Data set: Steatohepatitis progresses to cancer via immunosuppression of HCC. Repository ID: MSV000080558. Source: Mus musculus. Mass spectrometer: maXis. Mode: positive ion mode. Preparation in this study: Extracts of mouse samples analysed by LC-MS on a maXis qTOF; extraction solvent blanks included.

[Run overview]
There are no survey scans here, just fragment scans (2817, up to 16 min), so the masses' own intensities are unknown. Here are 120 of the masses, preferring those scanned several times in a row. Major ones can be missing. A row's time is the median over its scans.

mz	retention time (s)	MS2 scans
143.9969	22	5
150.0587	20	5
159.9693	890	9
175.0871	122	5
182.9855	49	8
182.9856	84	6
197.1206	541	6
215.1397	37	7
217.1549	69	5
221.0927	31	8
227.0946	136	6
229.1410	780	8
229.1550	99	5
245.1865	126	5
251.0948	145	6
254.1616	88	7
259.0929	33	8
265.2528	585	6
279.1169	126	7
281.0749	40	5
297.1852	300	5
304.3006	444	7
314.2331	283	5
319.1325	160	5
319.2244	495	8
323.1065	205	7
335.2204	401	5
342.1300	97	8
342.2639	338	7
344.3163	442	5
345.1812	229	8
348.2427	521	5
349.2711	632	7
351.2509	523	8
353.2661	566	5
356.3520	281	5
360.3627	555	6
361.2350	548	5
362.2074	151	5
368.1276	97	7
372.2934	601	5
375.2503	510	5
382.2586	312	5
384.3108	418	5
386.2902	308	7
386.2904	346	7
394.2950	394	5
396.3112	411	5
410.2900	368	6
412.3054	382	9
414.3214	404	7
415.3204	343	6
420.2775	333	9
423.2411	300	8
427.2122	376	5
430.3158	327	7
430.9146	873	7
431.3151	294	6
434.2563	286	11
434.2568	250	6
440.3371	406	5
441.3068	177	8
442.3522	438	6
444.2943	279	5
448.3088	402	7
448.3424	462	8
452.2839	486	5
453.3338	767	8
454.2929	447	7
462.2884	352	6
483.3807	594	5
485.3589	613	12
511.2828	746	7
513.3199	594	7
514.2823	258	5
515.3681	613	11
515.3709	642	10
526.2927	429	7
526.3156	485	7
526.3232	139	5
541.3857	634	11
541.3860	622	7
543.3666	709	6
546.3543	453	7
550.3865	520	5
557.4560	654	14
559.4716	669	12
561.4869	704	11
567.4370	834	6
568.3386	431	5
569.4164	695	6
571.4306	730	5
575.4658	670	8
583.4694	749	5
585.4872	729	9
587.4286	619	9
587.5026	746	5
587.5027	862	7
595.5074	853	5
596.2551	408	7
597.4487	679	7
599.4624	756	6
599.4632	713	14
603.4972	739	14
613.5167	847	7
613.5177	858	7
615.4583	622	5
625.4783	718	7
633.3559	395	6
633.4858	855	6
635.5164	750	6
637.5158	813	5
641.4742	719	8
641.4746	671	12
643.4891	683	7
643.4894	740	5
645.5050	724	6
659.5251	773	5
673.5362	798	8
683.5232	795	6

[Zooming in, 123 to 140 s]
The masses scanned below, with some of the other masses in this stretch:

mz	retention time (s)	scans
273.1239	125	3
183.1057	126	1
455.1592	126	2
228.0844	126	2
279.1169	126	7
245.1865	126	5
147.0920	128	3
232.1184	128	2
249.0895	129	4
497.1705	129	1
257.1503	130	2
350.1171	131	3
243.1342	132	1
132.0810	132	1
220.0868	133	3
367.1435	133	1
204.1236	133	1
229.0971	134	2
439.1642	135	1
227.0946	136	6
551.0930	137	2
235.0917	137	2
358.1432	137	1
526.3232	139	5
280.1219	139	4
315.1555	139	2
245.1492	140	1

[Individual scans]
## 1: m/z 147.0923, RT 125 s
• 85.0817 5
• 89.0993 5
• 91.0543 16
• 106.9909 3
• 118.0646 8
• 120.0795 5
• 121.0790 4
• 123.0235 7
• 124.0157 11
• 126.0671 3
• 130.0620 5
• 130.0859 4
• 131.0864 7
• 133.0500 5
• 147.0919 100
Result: Ion formula probably C9H11N2+. A better scan would help confirm this.

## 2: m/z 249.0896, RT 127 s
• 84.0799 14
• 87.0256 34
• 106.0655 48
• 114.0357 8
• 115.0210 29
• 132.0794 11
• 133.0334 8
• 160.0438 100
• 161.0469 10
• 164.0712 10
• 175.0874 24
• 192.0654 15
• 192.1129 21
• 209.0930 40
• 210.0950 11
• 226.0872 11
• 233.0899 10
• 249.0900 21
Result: By mass alone: 106.0655 C7H8N+, 84.0799 C5H10N+. No confident formula. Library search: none.

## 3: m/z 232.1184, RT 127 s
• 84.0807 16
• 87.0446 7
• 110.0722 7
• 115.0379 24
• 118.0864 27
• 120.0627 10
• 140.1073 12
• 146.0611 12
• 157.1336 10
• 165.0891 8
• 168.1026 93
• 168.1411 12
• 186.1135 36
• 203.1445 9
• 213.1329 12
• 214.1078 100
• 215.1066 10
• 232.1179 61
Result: Neutral losses: H2O to 214.1078, CH2O2 to 186.1135, CH2O2 + H2O to 168.1026. Ion C10H18NO5+, likely [M+H]+ of C10H17NO5; structure open. Estimated probability 0.81.

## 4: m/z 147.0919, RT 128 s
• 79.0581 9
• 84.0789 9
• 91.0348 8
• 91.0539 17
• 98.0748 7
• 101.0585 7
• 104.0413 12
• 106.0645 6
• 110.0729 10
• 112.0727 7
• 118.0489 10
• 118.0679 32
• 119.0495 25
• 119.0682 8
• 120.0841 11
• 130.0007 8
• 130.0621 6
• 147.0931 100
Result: Ion formula probably C9H11N2+.

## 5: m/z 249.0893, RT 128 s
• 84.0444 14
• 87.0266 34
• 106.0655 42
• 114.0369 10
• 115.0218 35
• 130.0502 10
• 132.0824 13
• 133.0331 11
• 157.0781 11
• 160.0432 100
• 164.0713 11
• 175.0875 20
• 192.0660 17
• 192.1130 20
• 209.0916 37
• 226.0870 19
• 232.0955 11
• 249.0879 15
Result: By mass alone: 130.0502 C5H8NO3+, 106.0655 C7H8N+, 84.0444 C4H6NO+. No confident formula. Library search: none.

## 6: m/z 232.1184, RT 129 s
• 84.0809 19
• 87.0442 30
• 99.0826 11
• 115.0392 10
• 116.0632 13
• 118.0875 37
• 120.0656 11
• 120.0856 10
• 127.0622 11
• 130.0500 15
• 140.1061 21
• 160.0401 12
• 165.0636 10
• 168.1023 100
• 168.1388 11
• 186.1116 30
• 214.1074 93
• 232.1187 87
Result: The ion is C10H18NO5+. Estimated probability 0.95.

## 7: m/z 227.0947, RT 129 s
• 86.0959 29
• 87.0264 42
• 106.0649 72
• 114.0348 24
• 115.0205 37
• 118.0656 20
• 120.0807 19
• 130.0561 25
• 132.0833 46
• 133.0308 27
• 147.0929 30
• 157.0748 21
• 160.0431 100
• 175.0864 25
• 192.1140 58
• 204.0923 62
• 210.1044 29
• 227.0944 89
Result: By mass alone: 120.0807 C8H10N+, 118.0656 C8H8N+, 106.0649 C7H8N+, 86.0959 C5H12N+. Possible markers: 120.0807 (phenylalanine immonium). No confident formula. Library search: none.

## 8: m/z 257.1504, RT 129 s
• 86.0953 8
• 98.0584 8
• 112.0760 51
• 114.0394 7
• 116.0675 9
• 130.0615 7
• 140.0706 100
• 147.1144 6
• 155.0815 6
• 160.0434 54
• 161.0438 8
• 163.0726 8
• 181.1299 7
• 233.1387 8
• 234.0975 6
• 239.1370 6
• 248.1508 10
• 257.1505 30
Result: Ion formula probably C12H21N2O4+. Estimated probability 0.87.

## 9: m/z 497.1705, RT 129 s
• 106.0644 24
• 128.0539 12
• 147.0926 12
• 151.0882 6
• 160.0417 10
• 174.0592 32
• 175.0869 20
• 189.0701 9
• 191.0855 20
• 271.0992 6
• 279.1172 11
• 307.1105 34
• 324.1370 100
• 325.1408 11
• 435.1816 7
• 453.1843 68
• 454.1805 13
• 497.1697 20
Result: Ion C21H29N4O8S+, likely [M+H]+ of C21H28N4O8S; structure open. Estimated probability 0.82. Class: Carboxylic acids and derivatives.
Candidates for C21H28N4O8S [M+H]+, with the chance of each:
CC1(C)SC(C(NC(=O)C(NC(=O)CCC(N)C(=O)O)c2ccccc2)C(=O)O)NC1C(=O)O (in silico), p=0.15
something else, p=0.85

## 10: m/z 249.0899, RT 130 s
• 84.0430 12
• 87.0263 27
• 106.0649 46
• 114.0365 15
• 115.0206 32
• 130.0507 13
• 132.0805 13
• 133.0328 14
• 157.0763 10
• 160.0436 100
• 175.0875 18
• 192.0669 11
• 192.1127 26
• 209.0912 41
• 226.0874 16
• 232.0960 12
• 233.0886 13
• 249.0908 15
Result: By mass alone: 157.0763 C10H9N2+, 132.0805 C9H10N+, 130.0507 C5H8NO3+, 106.0649 C7H8N+. No confident formula. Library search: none.

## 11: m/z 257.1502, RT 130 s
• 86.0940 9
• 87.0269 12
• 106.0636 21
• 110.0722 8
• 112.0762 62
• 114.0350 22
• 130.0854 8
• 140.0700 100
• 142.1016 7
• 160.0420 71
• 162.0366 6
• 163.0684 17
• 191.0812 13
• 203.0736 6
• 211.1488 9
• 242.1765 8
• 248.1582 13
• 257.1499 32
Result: Ion formula probably C12H21N2O4+. Estimated probability 0.60.

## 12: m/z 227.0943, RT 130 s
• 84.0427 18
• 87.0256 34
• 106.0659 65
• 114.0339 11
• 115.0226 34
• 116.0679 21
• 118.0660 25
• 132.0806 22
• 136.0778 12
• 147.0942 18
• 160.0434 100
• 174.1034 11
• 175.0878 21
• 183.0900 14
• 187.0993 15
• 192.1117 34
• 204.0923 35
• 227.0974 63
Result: By mass alone: 132.0806 C9H10N+, 118.0660 C8H8N+, 106.0659 C7H8N+. No confident formula. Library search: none.

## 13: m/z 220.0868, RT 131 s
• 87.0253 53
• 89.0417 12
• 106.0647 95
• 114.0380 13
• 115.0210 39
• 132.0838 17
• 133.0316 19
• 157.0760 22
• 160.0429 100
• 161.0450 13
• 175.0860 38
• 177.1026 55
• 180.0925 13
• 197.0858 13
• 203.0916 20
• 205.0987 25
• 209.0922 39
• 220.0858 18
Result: By mass alone: 106.0647 C7H8N+. No confident formula. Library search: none.

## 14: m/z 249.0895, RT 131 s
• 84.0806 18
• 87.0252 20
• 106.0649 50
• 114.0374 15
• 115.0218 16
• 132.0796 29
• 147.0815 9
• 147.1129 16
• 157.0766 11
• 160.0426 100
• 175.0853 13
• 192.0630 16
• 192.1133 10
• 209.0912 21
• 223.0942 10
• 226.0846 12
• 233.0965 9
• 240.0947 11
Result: By mass alone: 147.1129 C6H15N2O2+, 106.0649 C7H8N+, 84.0806 C5H10N+. Possible markers: 84.0806 (lysine or pipecolate immonium). No confident formula. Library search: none.

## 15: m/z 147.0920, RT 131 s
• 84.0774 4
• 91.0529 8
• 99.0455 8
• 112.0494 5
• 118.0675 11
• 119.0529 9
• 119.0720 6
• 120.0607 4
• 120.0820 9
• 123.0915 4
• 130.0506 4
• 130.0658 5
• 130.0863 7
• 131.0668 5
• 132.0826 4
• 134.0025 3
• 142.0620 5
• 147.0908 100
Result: Neutral losses: NH3 to 130.0658, HCN to 120.0820. Ion formula probably C9H11N2+. Possibly formed in the source.

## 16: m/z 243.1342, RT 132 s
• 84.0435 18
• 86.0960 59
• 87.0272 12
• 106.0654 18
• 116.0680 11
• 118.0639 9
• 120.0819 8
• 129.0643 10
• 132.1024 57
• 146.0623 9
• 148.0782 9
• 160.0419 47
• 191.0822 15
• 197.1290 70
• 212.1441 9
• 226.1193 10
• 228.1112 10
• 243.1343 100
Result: Neutral losses: CH2O2 to 197.1290. Ion C11H19N2O4+, likely [M+H]+ of C11H18N2O4; structure open. Estimated probability 0.85. Class: Carboxylic acids and derivatives.
Candidates for C11H18N2O4 [M+H]+, with the chance of each:
Pyroglutamylleucine, CC(C)CC(NC(=O)C1CCC(=O)N1)C(=O)O, p=0.19
PyroglutamylIsoleucine, CCC(C)C(NC(=O)C1CCC(=O)N1)C(=O)O, p=0.08
something else, p=0.73

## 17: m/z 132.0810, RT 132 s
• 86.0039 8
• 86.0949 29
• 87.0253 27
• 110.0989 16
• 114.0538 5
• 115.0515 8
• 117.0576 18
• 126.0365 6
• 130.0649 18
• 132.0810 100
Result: Ion formula probably C9H10N+.

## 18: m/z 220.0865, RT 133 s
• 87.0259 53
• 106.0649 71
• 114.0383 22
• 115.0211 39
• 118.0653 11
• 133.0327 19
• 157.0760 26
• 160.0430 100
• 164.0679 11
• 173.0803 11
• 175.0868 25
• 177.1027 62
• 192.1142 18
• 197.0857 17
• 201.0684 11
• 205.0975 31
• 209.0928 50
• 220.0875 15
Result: By mass alone: 118.0653 C8H8N+. No confident formula. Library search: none.

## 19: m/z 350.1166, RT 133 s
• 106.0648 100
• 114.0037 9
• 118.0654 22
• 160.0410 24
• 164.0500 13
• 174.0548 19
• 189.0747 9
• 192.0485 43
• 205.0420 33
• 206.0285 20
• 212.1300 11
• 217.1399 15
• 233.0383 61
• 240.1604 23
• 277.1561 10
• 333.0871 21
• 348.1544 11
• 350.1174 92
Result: [M+H]+ of C16H19N3O4S; a weak lead is Ampicillin, CC1(C)SC2C(NC(=O)C(N)c3ccccc3)C(=O)N2C1C(=O)O or something close to it. Estimated probability 0.58. Class: Lactams.

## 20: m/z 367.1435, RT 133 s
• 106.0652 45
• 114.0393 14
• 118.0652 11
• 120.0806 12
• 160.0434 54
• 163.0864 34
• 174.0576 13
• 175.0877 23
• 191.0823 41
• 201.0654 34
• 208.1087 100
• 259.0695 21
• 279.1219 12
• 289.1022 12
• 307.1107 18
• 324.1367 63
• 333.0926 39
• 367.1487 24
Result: Comes out with scan 19, and together they fit one molecule, C16H19N3O4S, as [M+H]+ there and [M+NH4]+ here. That would make the ion C16H23N4O4S+.

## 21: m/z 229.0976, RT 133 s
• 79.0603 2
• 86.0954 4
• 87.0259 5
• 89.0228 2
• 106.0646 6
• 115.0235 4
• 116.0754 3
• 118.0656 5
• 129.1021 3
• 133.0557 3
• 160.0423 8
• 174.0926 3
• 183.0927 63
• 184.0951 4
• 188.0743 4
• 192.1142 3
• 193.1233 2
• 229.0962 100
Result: Neutral losses: CH2O2 to 183.0927. Tentatively CC1=NC(C(=O)O)Cc2c1[nH]c1ccccc21 (C13H12N2O2, [M+H]+). A better scan would help confirm this. Estimated probability 0.56.
Candidates for C13H12N2O2 [M+H]+, with the chance of each:
CC1=NC(C(=O)O)Cc2c1[nH]c1ccccc21, p=0.56
something else, p=0.44

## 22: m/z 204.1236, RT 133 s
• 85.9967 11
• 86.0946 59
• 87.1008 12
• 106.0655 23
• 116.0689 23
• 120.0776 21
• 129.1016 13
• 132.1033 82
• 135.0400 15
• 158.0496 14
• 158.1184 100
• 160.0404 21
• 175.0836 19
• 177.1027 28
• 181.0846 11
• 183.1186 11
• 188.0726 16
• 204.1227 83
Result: Neutral losses: CH2O2 to 158.1184. The ion is C9H18NO4+.

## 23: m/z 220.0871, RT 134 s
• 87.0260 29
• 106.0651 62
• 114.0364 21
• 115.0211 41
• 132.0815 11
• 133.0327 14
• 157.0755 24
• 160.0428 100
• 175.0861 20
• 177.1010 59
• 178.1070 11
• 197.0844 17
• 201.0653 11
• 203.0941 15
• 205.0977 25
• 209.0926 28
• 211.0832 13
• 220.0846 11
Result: By mass alone: 106.0651 C7H8N+. No confident formula. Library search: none.

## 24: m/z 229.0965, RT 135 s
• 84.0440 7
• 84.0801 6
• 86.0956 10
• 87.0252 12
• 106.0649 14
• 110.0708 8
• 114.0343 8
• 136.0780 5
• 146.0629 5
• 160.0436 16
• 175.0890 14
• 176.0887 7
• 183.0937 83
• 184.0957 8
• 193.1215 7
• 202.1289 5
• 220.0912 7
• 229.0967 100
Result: The ion is C13H13N2O2+. A better scan would help confirm this.

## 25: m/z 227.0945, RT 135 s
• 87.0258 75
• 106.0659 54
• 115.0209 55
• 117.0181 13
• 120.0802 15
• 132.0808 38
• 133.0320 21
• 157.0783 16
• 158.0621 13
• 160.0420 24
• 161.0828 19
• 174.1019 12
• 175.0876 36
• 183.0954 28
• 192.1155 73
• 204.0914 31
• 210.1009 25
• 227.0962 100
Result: By mass alone: 132.0808 C9H10N+, 120.0802 C8H10N+, 106.0659 C7H8N+. Possible markers: 120.0802 (phenylalanine immonium). No confident formula. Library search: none.

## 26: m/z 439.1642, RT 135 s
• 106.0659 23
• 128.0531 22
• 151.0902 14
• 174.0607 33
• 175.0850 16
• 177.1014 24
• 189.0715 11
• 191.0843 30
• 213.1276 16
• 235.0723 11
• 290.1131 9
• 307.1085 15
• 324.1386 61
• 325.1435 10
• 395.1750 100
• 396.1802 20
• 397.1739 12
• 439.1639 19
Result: Neutral losses: CO2 to 395.1750. Ion C19H27N4O6S+, likely [M+H]+ of C19H26N4O6S; structure open. Estimated probability 0.85.

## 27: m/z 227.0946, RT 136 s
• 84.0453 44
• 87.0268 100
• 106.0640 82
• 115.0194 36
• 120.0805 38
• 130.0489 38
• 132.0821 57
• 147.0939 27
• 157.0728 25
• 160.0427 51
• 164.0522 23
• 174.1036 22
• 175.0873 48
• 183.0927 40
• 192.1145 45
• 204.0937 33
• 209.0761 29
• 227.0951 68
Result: By mass alone: 120.0805 C8H10N+, 84.0453 C4H6NO+. Possible markers: 120.0805 (phenylalanine immonium), 84.0453 (glutamate or glutamine fragment). No confident formula. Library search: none.

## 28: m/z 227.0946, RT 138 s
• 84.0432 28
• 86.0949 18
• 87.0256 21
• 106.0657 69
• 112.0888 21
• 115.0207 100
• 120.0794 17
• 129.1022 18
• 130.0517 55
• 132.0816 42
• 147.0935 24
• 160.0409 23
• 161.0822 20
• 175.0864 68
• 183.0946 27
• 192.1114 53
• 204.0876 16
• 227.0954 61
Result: By mass alone: 132.0816 C9H10N+, 106.0657 C7H8N+. No confident formula. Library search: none.

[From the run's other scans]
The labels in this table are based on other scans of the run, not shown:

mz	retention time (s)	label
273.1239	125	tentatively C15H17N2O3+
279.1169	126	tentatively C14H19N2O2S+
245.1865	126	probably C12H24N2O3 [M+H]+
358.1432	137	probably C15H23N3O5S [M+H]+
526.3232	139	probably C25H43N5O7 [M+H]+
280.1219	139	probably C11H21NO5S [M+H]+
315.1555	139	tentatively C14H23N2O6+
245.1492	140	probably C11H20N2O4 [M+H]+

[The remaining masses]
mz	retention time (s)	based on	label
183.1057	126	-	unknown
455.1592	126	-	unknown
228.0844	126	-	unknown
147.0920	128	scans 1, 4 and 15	tentatively C9H11N2+
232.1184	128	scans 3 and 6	probably C10H17NO5 [M+H]+
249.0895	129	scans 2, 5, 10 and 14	unknown
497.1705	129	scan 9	probably C21H28N4O8S [M+H]+
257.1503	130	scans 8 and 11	tentatively C12H21N2O4+
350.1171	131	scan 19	tentatively Ampicillin or an isomer, C16H19N3O4S [M+H]+
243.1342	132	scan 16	probably C11H18N2O4 [M+H]+
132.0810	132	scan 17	tentatively C9H10N+
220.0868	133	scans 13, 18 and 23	unknown
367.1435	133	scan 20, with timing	probably [M+NH4]+ of the molecule that gives 350.1171 (tentatively Ampicillin or an isomer)
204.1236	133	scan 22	probably C9H18NO4+
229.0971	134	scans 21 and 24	tentatively CC1=NC(C(=O)O)Cc2c1[nH]c1ccccc21, C13H12N2O2 [M+H]+
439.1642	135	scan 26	probably C19H26N4O6S [M+H]+
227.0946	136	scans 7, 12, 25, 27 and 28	unknown
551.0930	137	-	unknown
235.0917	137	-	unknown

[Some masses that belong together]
- At 131 s, 2 masses probably come from one molecule, tentatively Ampicillin or an isomer (C16H19N3O4S): 350.1171 [M+H]+ and 367.1435 [M+NH4]+.